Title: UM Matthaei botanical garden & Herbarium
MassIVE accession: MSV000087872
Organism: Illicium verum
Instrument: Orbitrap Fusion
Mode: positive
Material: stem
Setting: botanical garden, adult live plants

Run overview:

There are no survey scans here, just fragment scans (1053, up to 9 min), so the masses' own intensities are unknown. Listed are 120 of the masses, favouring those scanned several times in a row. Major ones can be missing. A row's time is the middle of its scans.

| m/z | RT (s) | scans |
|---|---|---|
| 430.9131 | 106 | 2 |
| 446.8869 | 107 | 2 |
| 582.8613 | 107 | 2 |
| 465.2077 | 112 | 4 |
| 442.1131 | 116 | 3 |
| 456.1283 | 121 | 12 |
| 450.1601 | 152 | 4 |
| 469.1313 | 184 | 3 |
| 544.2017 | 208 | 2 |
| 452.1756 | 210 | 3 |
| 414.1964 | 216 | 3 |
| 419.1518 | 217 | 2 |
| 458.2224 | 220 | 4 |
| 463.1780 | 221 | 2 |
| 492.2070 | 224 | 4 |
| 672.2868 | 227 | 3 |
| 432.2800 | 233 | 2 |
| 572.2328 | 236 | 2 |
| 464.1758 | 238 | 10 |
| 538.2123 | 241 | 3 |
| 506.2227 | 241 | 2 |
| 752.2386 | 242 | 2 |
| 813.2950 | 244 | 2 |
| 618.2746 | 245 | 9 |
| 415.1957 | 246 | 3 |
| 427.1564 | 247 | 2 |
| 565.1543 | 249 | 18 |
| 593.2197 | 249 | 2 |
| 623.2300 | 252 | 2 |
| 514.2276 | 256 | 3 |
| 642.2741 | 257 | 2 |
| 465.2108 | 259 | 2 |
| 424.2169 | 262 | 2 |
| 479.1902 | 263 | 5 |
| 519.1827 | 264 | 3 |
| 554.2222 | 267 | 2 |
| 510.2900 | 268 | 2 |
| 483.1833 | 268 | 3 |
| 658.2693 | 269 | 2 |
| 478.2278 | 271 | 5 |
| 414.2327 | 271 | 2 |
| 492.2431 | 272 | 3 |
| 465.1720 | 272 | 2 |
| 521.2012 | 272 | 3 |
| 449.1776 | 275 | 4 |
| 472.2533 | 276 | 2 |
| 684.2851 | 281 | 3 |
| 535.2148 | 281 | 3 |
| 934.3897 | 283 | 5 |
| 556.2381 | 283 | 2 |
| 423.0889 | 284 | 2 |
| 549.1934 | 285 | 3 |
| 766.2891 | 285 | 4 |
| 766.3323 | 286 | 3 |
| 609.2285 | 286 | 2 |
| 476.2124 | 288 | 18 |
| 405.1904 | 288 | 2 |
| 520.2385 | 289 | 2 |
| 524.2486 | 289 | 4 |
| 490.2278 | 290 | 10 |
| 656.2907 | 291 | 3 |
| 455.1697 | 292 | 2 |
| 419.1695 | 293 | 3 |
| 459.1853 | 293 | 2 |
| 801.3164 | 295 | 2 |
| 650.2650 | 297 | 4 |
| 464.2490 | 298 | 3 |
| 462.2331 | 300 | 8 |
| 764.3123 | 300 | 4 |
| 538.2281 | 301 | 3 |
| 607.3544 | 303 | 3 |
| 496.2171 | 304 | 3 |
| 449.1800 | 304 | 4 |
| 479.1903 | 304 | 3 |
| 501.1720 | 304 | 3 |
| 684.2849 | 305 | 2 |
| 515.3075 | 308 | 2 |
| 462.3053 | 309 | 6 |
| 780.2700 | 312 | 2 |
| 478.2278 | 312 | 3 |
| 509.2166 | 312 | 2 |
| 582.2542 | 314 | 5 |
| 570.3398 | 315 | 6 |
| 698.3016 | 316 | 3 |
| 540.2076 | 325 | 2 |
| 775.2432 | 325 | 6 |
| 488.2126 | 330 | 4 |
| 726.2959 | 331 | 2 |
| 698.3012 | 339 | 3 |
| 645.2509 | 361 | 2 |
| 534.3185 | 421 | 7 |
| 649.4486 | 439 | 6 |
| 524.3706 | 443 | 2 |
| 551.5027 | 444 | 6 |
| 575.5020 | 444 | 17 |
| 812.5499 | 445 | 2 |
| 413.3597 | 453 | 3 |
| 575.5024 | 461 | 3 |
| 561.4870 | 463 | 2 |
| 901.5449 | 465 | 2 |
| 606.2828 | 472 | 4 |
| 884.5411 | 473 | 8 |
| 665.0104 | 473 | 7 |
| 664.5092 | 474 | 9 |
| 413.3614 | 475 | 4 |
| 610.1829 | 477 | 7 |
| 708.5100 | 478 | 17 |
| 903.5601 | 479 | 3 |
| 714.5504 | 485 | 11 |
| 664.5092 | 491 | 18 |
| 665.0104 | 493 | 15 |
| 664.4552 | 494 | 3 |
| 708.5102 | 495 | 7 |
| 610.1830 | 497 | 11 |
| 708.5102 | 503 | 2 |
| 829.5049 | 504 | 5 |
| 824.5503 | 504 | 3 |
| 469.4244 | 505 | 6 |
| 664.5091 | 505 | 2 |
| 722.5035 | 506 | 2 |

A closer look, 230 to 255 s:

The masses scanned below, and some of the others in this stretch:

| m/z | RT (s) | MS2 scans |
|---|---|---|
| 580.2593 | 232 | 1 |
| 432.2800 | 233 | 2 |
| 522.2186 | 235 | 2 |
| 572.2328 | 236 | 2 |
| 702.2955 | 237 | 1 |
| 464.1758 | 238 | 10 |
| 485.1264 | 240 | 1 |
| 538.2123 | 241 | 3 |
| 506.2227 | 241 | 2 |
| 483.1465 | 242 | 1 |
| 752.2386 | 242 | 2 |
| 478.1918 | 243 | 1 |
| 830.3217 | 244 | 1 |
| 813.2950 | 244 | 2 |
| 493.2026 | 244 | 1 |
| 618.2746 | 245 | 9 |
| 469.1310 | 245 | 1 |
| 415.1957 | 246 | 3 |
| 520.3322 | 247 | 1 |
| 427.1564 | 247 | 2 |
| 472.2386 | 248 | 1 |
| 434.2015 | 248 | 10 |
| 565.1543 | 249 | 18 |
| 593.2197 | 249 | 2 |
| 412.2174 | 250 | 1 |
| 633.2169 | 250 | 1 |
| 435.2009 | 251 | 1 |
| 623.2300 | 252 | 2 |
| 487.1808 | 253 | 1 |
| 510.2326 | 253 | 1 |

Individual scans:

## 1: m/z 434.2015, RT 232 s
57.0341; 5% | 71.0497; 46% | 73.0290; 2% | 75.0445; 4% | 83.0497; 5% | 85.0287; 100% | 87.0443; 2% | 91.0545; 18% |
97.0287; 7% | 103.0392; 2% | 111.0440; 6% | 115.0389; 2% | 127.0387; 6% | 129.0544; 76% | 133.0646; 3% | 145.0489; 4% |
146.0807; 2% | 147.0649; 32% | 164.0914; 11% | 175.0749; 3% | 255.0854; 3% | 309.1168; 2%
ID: C19H32NO10+; most likely C19H28O10 as [M+NH4]+. No structure assigned. Likely class: Organooxygen compounds.
Possible structures for C19H28O10 [M+NH4]+ (probability):
- 0.15 hydrangeifolin I, CC1OC(OCC2OC(OCc3ccccc3)C(O)C(O)C2O)C(O)C(O)C1O
- 0.12 CC1OC(OC2C(OCc3ccccc3)OC(CO)C(O)C2O)C(O)C(O)C1O
- 0.73 something else
Peak assignments:
- m/z 164.0914 C6H14NO4+
- m/z 147.0649 C6H11O4+
- m/z 145.0489 C6H9O4+
- m/z 129.0544 C6H9O3+
- m/z 127.0387 C6H7O3+
- m/z 111.0440 C6H7O2+
- m/z 97.0287 C5H5O2+
- m/z 91.0545 C7H7+
- m/z 85.0287 C4H5O2+
- m/z 83.0497 C5H7O+
- m/z 75.0445 C3H7O2+
- m/z 71.0497 C4H7O+
- m/z 57.0341 C3H5O+

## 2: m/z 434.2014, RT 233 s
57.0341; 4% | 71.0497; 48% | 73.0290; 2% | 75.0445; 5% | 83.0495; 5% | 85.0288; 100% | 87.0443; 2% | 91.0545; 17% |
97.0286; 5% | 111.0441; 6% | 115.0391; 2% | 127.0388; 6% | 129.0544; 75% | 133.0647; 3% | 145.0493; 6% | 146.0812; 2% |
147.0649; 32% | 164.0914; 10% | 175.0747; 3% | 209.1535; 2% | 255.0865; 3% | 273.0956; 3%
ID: C19H32NO10+; most likely C19H28O10 as [M+NH4]+. No structure assigned. Likely class: Organooxygen compounds.
Possible structures for C19H28O10 [M+NH4]+ (probability):
- 0.15 hydrangeifolin I, CC1OC(OCC2OC(OCc3ccccc3)C(O)C(O)C2O)C(O)C(O)C1O
- 0.12 CC1OC(OC2C(OCc3ccccc3)OC(CO)C(O)C2O)C(O)C(O)C1O
- 0.73 something else
Peak assignments:
- m/z 164.0914 C6H14NO4+
- m/z 147.0649 C6H11O4+
- m/z 145.0493 C6H9O4+
- m/z 129.0544 C6H9O3+
- m/z 127.0388 C6H7O3+
- m/z 111.0441 C6H7O2+
- m/z 97.0286 C5H5O2+
- m/z 91.0545 C7H7+
- m/z 85.0288 C4H5O2+
- m/z 83.0495 C5H7O+
- m/z 75.0445 C3H7O2+
- m/z 71.0497 C4H7O+
- m/z 57.0341 C3H5O+

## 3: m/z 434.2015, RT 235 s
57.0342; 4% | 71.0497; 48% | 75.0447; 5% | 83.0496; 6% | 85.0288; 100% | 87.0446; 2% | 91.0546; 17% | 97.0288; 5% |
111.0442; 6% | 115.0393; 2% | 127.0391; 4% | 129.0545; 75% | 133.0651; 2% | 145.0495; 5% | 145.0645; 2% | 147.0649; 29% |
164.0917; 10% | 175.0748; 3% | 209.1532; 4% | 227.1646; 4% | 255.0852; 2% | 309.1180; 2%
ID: C19H32NO10+; most likely C19H28O10 as [M+NH4]+. No structure assigned. Likely class: Organooxygen compounds.
Possible structures for C19H28O10 [M+NH4]+ (probability):
- 0.15 hydrangeifolin I, CC1OC(OCC2OC(OCc3ccccc3)C(O)C(O)C2O)C(O)C(O)C1O
- 0.12 CC1OC(OC2C(OCc3ccccc3)OC(CO)C(O)C2O)C(O)C(O)C1O
- 0.73 something else
Peak assignments:
- m/z 209.1532 C13H21O2+
- m/z 164.0917 C6H14NO4+
- m/z 147.0649 C6H11O4+
- m/z 145.0495 C6H9O4+
- m/z 129.0545 C6H9O3+
- m/z 127.0391 C6H7O3+
- m/z 111.0442 C6H7O2+
- m/z 97.0288 C5H5O2+
- m/z 91.0546 C7H7+
- m/z 85.0288 C4H5O2+
- m/z 83.0496 C5H7O+
- m/z 75.0447 C3H7O2+
- m/z 71.0497 C4H7O+
- m/z 57.0342 C3H5O+

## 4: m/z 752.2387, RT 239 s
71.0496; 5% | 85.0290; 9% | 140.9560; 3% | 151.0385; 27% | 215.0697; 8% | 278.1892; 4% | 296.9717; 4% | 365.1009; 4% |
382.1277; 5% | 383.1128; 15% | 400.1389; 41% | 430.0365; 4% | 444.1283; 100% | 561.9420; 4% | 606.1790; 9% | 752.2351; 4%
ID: Ranked ion formulas (unconfirmed): C34H42NO18+, score 0.88. Assuming C34H42NO18+: fragments: 444.1283 C22H22NO9+, 400.1389 C21H22NO7+, 383.1128 C21H19O7+, 382.1277 C21H20NO6+, 365.1009 C21H17O6+, 215.0697 C13H11O3+, 151.0385 C8H7O3+, 85.0290 C4H5O2+, 71.0496 C4H7O+. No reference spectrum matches.

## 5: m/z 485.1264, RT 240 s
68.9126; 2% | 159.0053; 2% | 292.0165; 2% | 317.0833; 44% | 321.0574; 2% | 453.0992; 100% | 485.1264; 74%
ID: C19H26NaO13+; most likely C19H26O13 as [M+Na]+. No structure assigned.
Peak assignments:
- m/z 485.1264 precursor
- m/z 453.0992 C18H22NaO12+ (CH4O lost)
- m/z 317.0833 C11H18NaO9+ (C8H8O4 lost)

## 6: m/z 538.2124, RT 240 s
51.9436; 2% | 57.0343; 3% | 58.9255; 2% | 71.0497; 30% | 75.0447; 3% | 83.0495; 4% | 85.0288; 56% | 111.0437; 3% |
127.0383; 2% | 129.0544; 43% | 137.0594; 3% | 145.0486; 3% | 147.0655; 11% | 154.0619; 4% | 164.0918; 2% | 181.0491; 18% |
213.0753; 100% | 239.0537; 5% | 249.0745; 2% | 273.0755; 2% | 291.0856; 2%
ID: Tentatively COC(=O)c1cc(OC)c(OC2OC(COC3OC(C)C(O)C(O)C3O)C(O)C(O)C2O)c(OC)c1 or a related isomer (C22H32O14, [M+NH4]+). Likely class: Tannins.
Possible structures for C22H32O14 [M+NH4]+ (probability):
- 0.28 COC(=O)c1cc(OC)c(OC2OC(COC3OC(C)C(O)C(O)C3O)C(O)C(O)C2O)c(OC)c1
- 0.04 COC(=O)c1cc(OC)c(OC2OC(CO)C(O)C(O)C2OC2OC(C)C(O)C(O)C2O)c(OC)c1 (in silico)
- 0.68 something else
Peak assignments:
- m/z 213.0753 C10H13O5+
- m/z 181.0491 C9H9O4+
- m/z 147.0655 C6H11O4+
- m/z 129.0544 C6H9O3+
- m/z 85.0288 C4H5O2+
- m/z 71.0497 C4H7O+

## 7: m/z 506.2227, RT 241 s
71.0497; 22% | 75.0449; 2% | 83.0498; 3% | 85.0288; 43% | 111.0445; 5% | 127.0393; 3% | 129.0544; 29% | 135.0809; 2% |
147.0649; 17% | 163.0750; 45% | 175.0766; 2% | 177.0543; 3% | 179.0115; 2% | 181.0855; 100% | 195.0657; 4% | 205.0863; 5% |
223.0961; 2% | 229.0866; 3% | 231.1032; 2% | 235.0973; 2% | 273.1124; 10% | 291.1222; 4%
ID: Tentatively C=CCc1cc(OC)c(O)c(OC2OC(COC3OC(C)C(O)C(O)C3O)C(O)C(O)C2O)c1 or a related isomer (C22H32O12, [M+NH4]+). Likely class: Organooxygen compounds.
Possible structures for C22H32O12 [M+NH4]+ (probability):
- 0.16 C=CCc1cc(OC)c(O)c(OC2OC(COC3OC(C)C(O)C(O)C3O)C(O)C(O)C2O)c1
- 0.03 COc1cc(C=CCO)ccc1OC1OC(COC2OC(C)C(O)C(O)C2O)C(O)C(O)C1O
- 0.81 something else
Peak assignments:
- m/z 273.1124 C16H17O4+
- m/z 205.0863 C12H13O3+
- m/z 181.0855 C10H13O3+
- m/z 163.0750 C10H11O2+
- m/z 147.0649 C6H11O4+
- m/z 129.0544 C6H9O3+
- m/z 111.0445 C6H7O2+
- m/z 85.0288 C4H5O2+
- m/z 71.0497 C4H7O+

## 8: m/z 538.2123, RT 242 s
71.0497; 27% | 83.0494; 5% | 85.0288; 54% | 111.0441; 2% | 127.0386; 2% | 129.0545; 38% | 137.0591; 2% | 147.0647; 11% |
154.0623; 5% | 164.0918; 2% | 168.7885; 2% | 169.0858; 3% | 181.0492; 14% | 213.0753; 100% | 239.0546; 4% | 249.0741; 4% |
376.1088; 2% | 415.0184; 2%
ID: Tentatively COC(=O)c1cc(OC)c(OC2OC(COC3OC(C)C(O)C(O)C3O)C(O)C(O)C2O)c(OC)c1 or a related isomer (C22H32O14, [M+NH4]+). Likely class: Tannins.
Possible structures for C22H32O14 [M+NH4]+ (probability):
- 0.28 COC(=O)c1cc(OC)c(OC2OC(COC3OC(C)C(O)C(O)C3O)C(O)C(O)C2O)c(OC)c1
- 0.04 COC(=O)c1cc(OC)c(OC2OC(CO)C(O)C(O)C2OC2OC(C)C(O)C(O)C2O)c(OC)c1 (in silico)
- 0.68 something else
Peak assignments:
- m/z 213.0753 C10H13O5+
- m/z 181.0492 C9H9O4+
- m/z 147.0647 C6H11O4+
- m/z 129.0545 C6H9O3+
- m/z 85.0288 C4H5O2+
- m/z 83.0494 C5H7O+
- m/z 71.0497 C4H7O+

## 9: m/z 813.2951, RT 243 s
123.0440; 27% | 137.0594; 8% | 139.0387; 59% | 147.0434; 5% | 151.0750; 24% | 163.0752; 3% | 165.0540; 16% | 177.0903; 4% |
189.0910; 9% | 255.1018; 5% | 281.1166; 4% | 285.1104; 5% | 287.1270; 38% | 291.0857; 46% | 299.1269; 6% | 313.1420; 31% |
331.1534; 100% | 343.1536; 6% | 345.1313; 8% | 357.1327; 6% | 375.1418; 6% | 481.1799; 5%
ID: Low-mass fragments fit 139.0387 C7H7O3+, 123.0440 C7H7O2+. No confident formula. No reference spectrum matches.

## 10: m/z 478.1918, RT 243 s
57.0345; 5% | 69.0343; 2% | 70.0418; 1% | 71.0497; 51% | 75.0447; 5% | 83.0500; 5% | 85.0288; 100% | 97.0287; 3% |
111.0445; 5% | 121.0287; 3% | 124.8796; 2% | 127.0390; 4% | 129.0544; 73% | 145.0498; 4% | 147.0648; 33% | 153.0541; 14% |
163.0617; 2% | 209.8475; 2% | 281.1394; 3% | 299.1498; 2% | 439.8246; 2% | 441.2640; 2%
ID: C20H28O12, [M+NH4]+, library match (level 2). SMILES OC1C(OC2C(Oc3ccccc3C(=O)OC)OC(CO)C(O)C2O)OC(C)C(O)C1O Stereochemistry is not determined. Belongs to Organooxygen compounds.
Peak assignments:
- m/z 153.0541 C8H9O3+
- m/z 147.0648 C6H11O4+
- m/z 145.0498 C6H9O4+
- m/z 129.0544 C6H9O3+
- m/z 127.0390 C6H7O3+
- m/z 111.0445 C6H7O2+
- m/z 97.0287 C5H5O2+
- m/z 85.0288 C4H5O2+
- m/z 83.0500 C5H7O+
- m/z 75.0447 C3H7O2+
- m/z 71.0497 C4H7O+

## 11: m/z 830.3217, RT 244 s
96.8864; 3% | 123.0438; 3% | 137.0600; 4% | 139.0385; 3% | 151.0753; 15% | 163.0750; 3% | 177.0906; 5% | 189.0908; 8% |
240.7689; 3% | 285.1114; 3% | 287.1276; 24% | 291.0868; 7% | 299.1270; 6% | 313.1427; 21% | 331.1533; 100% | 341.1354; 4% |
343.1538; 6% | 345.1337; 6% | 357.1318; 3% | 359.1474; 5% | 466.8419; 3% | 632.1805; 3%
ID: Best ion formula, uncertain: C39H53NNaO17+. Another ion of the same compound would help confirm this.
Peak assignments:
- m/z 345.1337 C19H21O6+
- m/z 343.1538 C20H23O5+
- m/z 331.1533 C19H23O5+
- m/z 313.1427 C19H21O4+
- m/z 299.1270 C18H19O4+
- m/z 291.0868 C15H15O6+
- m/z 287.1276 C17H19O4+
- m/z 189.0908 C12H13O2+
- m/z 177.0906 C11H13O2+
- m/z 151.0753 C9H11O2+

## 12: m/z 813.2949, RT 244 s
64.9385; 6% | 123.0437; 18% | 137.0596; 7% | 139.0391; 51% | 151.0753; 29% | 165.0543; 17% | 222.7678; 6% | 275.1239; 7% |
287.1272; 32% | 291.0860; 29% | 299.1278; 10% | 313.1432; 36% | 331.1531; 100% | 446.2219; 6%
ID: Best ion formula, uncertain: C39H50NaO17+. Another ion of the same compound would help confirm this.
Peak assignments:
- m/z 331.1531 C19H23O5+
- m/z 313.1432 C19H21O4+
- m/z 299.1278 C18H19O4+
- m/z 291.0860 C15H15O6+
- m/z 287.1272 C17H19O4+
- m/z 165.0543 C9H9O3+
- m/z 151.0753 C9H11O2+
- m/z 139.0391 C7H7O3+
- m/z 137.0596 C8H9O2+
- m/z 123.0437 C7H7O2+

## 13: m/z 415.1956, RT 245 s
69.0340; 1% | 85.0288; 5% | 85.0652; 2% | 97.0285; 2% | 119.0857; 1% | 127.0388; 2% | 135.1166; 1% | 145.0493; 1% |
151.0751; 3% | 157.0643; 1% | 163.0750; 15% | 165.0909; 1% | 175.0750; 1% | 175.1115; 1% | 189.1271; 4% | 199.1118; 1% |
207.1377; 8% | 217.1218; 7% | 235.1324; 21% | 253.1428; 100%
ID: C20H31O9+; most likely C20H30O9 as [M+H]+. No structure assigned.
Possible structures for C20H30O9 [M+H]+ (probability):
- 0.24 C=CCC12CC(O)C(=O)C=C1OC(C(C)(C)OC1OC(CO)C(O)C(O)C1O)C2
- 0.76 something else
Peak assignments:
- m/z 253.1428 C14H21O4+ (C6H10O5 lost)
- m/z 235.1324 C14H19O3+ (C6H12O6 lost)
- m/z 217.1218 C14H17O2+ (C6H14O7 lost)
- m/z 207.1377 C13H19O2+
- m/z 163.0750 C10H11O2+
- m/z 85.0288 C4H5O2+

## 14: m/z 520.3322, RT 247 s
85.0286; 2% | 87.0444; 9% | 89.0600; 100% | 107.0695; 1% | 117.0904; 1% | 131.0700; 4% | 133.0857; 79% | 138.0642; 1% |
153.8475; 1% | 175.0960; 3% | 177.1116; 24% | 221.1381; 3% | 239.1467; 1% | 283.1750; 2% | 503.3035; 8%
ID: C22H46O12, seen as [M+NH4]+. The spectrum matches undecaethylene glycol, OCCOCCOCCOCCOCCOCCOCCOCCOCCOCCOCCO (MSI level 2). Class: Organic oxygen compounds > Organooxygen compounds.
Peak assignments:
- m/z 221.1381 C10H21O5+ from *CCOCCOCCOCCOCCO
- m/z 177.1116 C8H17O4+ from *CCOCCOCCOCCO
- m/z 175.0960 C8H15O4+
- m/z 133.0857 C6H13O3+ from *CCOCCOCCO
- m/z 131.0700 C6H11O3+
- m/z 89.0600 C4H9O2+ from *CCOCCO
- m/z 87.0444 C4H7O2+

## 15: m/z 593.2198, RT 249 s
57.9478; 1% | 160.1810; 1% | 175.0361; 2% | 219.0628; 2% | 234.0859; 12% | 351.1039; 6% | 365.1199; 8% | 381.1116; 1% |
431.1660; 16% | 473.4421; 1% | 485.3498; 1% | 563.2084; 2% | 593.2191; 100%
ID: C27H38NaO13+; most likely C27H38O13 as [M+Na]+. No structure assigned. Likely class: Lignan glycosides.
Possible structures for C27H38O13 [M+Na]+ (probability):
- 0.43 COc1cc(C(O)C(CO)Oc2c(OC)cc(CCCO)cc2OC)ccc1OC1OC(CO)C(O)C(O)C1O
- 0.57 something else
Peak assignments:
- m/z 593.2191 precursor
- m/z 563.2084 C26H36NaO12+ (CH2O lost)
- m/z 365.1199 C16H22NaO8+
- m/z 351.1039 C15H20NaO8+
- m/z 234.0859 C11H15NaO4+•
- m/z 219.0628 C10H12NaO4+
- m/z 175.0361 C8H8NaO3+

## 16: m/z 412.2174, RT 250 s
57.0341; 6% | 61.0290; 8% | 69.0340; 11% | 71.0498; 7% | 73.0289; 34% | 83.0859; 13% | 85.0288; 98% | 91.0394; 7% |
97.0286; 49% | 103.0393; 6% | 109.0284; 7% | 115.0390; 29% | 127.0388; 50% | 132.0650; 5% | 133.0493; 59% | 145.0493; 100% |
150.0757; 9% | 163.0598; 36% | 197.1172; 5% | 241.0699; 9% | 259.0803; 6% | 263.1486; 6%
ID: Level 2: 3-Hexenylvicianoside | C17H30O10 | [M+NH4]+ | OC1COC(OCC2OC(OCCC=CCC)C(O)C(O)C2O)C(O)C1O A positional isomer or stereoisomer could give the same spectrum. Class: Lipids and lipid-like molecules > Fatty Acyls.
Peak assignments:
- m/z 263.1486 C12H23O6+ (C5H11NO4 lost)
- m/z 197.1172 C11H17O3+
- m/z 163.0598 C6H11O5+
- m/z 150.0757 C5H12NO4+
- m/z 145.0493 C6H9O4+
- m/z 133.0493 C5H9O4+
- m/z 127.0388 C6H7O3+
- m/z 115.0390 C5H7O3+
- m/z 109.0284 C6H5O2+
- m/z 103.0393 C4H7O3+
- m/z 97.0286 C5H5O2+
- m/z 91.0394 C3H7O3+
- m/z 85.0288 C4H5O2+
- m/z 83.0859 C6H11+
- m/z 73.0289 C3H5O2+
- m/z 71.0498 C4H7O+
- m/z 69.0340 C4H5O+
- m/z 61.0290 C2H5O2+
- m/z 57.0341 C3H5O+

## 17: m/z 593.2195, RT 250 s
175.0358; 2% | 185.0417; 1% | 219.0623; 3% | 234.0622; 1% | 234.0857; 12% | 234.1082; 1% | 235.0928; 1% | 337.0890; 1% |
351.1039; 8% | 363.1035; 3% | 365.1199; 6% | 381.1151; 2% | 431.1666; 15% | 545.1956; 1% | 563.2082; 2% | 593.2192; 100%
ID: C27H38NaO13+; most likely C27H38O13 as [M+Na]+. No structure assigned. Likely class: Lignan glycosides.
Possible structures for C27H38O13 [M+Na]+ (probability):
- 0.43 COc1cc(C(O)C(CO)Oc2c(OC)cc(CCCO)cc2OC)ccc1OC1OC(CO)C(O)C(O)C1O
- 0.57 something else
Peak assignments:
- m/z 593.2192 precursor
- m/z 563.2082 C26H36NaO12+ (CH2O lost)
- m/z 431.1666 C21H28NaO8+ (C6H10O5 lost)
- m/z 381.1151 C16H22NaO9+
- m/z 365.1199 C16H22NaO8+
- m/z 351.1039 C15H20NaO8+
- m/z 337.0890 C14H18NaO8+
- m/z 234.0857 C11H15NaO4+•
- m/z 219.0623 C10H12NaO4+
- m/z 175.0358 C8H8NaO3+

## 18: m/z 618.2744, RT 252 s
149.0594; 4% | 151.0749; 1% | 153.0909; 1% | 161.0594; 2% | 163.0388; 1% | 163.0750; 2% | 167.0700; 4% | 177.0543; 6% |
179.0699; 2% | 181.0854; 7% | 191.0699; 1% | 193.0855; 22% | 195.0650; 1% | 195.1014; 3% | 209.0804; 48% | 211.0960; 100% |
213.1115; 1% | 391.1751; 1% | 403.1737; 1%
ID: C28H44NO14+; most likely C28H40O14 as [M+NH4]+. No structure assigned. Likely class: Lignan glycosides.
Possible structures for C28H40O14 [M+NH4]+ (probability):
- 0.06 COc1cc(C(OC2OC(CO)C(O)C(O)C2O)C(CO)Oc2c(OC)cc(CCCO)cc2OC)cc(OC)c1O (in silico)
- 0.04 COc1cc(CCCO)cc(OC)c1OC(CO)C(O)c1cc(OC)c(OC2OC(CO)C(O)C(O)C2O)c(OC)c1 (in silico)
- 0.03 COc1cc(C(O)C(COC2OC(CO)C(O)C(O)C2O)Oc2c(OC)cc(CCCO)cc2OC)cc(OC)c1O (in silico)
- 0.87 something else
Peak assignments:
- m/z 211.0960 C11H15O4+
- m/z 209.0804 C11H13O4+
- m/z 193.0855 C11H13O3+
- m/z 181.0854 C10H13O3+
- m/z 177.0543 C10H9O3+

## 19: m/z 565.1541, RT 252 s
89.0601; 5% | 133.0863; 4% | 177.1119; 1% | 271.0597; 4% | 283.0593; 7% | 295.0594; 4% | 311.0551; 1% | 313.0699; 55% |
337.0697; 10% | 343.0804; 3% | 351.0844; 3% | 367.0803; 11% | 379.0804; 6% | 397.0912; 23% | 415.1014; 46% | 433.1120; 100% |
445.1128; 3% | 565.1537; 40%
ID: C26H29O14+; most likely C26H28O14 as [M+H]+. No structure assigned.
Possible structures for C26H28O14 [M+H]+ (probability):
- 0.34 O=c1cc(-c2ccc(O)cc2)oc2c(C3OC(CO)C(O)C(O)C3OC3OCC(O)C(O)C3O)c(O)cc(O)c12
- 0.13 Isovitexin 2''-O-arabinoside, O=c1cc(-c2ccc(O)cc2)oc2cc(O)c(C3OC(CO)C(O)C(O)C3OC3OCC(O)C(O)C3O)c(O)c12
- 0.53 something else
Peak assignments:
- m/z 565.1537 precursor
- m/z 433.1120 C21H21O10+ (C5H8O4 lost)
- m/z 415.1014 C21H19O9+ (C5H10O5 lost)
- m/z 397.0912 C21H17O8+ (C5H12O6 lost)
- m/z 367.0803 C20H15O7+ (C6H14O7 lost)
- m/z 337.0697 C19H13O6+
- m/z 313.0699 C17H13O6+
- m/z 283.0593 C16H11O5+
- m/z 89.0601 C4H9O2+

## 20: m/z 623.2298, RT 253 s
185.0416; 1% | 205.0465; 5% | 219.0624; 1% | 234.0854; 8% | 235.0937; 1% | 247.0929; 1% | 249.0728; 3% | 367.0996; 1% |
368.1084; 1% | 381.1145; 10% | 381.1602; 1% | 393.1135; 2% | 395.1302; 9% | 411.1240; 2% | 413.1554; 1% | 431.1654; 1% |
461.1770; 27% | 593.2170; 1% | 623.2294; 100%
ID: C28H40NaO14+; most likely C28H40O14 as [M+Na]+. No structure assigned. Likely class: Lignan glycosides.
Possible structures for C28H40O14 [M+Na]+ (probability):
- 0.16 COc1cc(CCCO)cc(OC)c1OC(CO)C(O)c1cc(OC)c(OC2OC(CO)C(O)C(O)C2O)c(OC)c1 (in silico)
- 0.84 something else
Peak assignments:
- m/z 623.2294 precursor
- m/z 461.1770 C22H30NaO9+ (C6H10O5 lost)
- m/z 395.1302 C17H24NaO9+
- m/z 381.1145 C16H22NaO9+
- m/z 249.0728 C11H14NaO5+
- m/z 234.0854 C11H15NaO4+•
- m/z 205.0465 C9H10NaO4+

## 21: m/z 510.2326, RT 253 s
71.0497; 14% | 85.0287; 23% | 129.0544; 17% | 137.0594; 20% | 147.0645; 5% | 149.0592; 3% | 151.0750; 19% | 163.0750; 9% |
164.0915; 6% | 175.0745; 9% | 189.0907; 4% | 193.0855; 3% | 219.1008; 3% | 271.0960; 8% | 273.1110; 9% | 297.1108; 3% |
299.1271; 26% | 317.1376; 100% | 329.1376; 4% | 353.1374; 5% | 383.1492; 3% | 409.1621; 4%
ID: [M+NH4]+ of C25H32O10. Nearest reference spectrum Massonianoside B, COc1cc(C2Oc3c(O)cc(CCCO)cc3C2CO)ccc1OC1OC(C)C(O)C(O)C1O; the fit is partial, so an isomer is as likely. Compound class: Phenylpropanoids and polyketides > 2-arylbenzofuran flavonoids.
Peak assignments:
- m/z 317.1376 C18H21O5+ (C7H15NO5 lost)
- m/z 299.1271 C18H19O4+
- m/z 273.1110 C16H17O4+
- m/z 271.0960 C16H15O4+
- m/z 193.0855 C11H13O3+
- m/z 189.0907 C12H13O2+
- m/z 175.0745 C11H11O2+
- m/z 164.0915 C6H14NO4+
- m/z 163.0750 C10H11O2+
- m/z 151.0750 C9H11O2+
- m/z 149.0592 C9H9O2+
- m/z 147.0645 C6H11O4+
- m/z 137.0594 C8H9O2+
- m/z 129.0544 C6H9O3+
- m/z 85.0287 C4H5O2+
- m/z 71.0497 C4H7O+

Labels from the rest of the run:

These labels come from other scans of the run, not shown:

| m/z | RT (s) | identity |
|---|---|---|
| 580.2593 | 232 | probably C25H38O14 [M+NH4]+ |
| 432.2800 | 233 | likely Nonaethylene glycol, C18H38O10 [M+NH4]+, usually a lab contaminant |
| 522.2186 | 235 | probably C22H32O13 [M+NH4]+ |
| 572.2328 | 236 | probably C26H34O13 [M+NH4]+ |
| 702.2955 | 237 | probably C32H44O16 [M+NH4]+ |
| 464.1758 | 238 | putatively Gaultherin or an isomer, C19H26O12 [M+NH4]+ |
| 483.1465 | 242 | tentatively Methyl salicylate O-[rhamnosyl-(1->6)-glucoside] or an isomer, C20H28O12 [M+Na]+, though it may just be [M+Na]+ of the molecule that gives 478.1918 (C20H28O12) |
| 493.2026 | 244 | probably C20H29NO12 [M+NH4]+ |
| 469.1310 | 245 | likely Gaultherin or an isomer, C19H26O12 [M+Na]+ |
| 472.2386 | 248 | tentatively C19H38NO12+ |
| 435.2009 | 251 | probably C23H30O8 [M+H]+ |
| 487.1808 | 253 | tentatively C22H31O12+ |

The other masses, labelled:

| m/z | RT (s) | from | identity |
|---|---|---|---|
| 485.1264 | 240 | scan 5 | probably C19H26O13 [M+Na]+ |
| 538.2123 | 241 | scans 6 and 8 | tentatively COC(=O)c1cc(OC)c(OC2OC(COC3OC(C)C(O)C(O)C3O)C(O)C(O)C2O)c(OC)c1 or an isomer, C22H32O14 [M+NH4]+ |
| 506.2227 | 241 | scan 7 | tentatively C=CCc1cc(OC)c(O)c(OC2OC(COC3OC(C)C(O)C(O)C3O)C(O)C(O)C2O)c1 or an isomer, C22H32O12 [M+NH4]+ |
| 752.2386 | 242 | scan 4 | unknown |
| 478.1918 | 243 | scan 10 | putatively COC(=O)c1ccccc1OC1OC(CO)C(O)C(O)C1OC1OC(C)C(O)C(O)C1O or an isomer, C20H28O12 [M+NH4]+ |
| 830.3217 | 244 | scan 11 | tentatively C39H53NNaO17+ |
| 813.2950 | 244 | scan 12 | tentatively C39H50NaO17+ |
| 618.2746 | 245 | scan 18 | probably C28H40O14 [M+NH4]+ |
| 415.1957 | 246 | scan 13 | probably C20H30O9 [M+H]+ |
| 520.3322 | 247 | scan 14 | putatively undecaethylene glycol, C22H46O12 [M+NH4]+, usually a lab contaminant |
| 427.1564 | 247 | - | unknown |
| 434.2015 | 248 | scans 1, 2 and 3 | probably C19H28O10 [M+NH4]+ |
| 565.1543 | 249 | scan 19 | probably C26H28O14 [M+H]+ |
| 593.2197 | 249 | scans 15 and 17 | probably C27H38O13 [M+Na]+ |
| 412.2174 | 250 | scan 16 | putatively 3-Hexenylvicianoside or an isomer, C17H30O10 [M+NH4]+ |
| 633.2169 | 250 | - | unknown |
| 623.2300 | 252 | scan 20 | probably C28H40O14 [M+Na]+ |
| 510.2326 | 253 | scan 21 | tentatively Massonianoside B or an isomer, C25H32O10 [M+NH4]+ |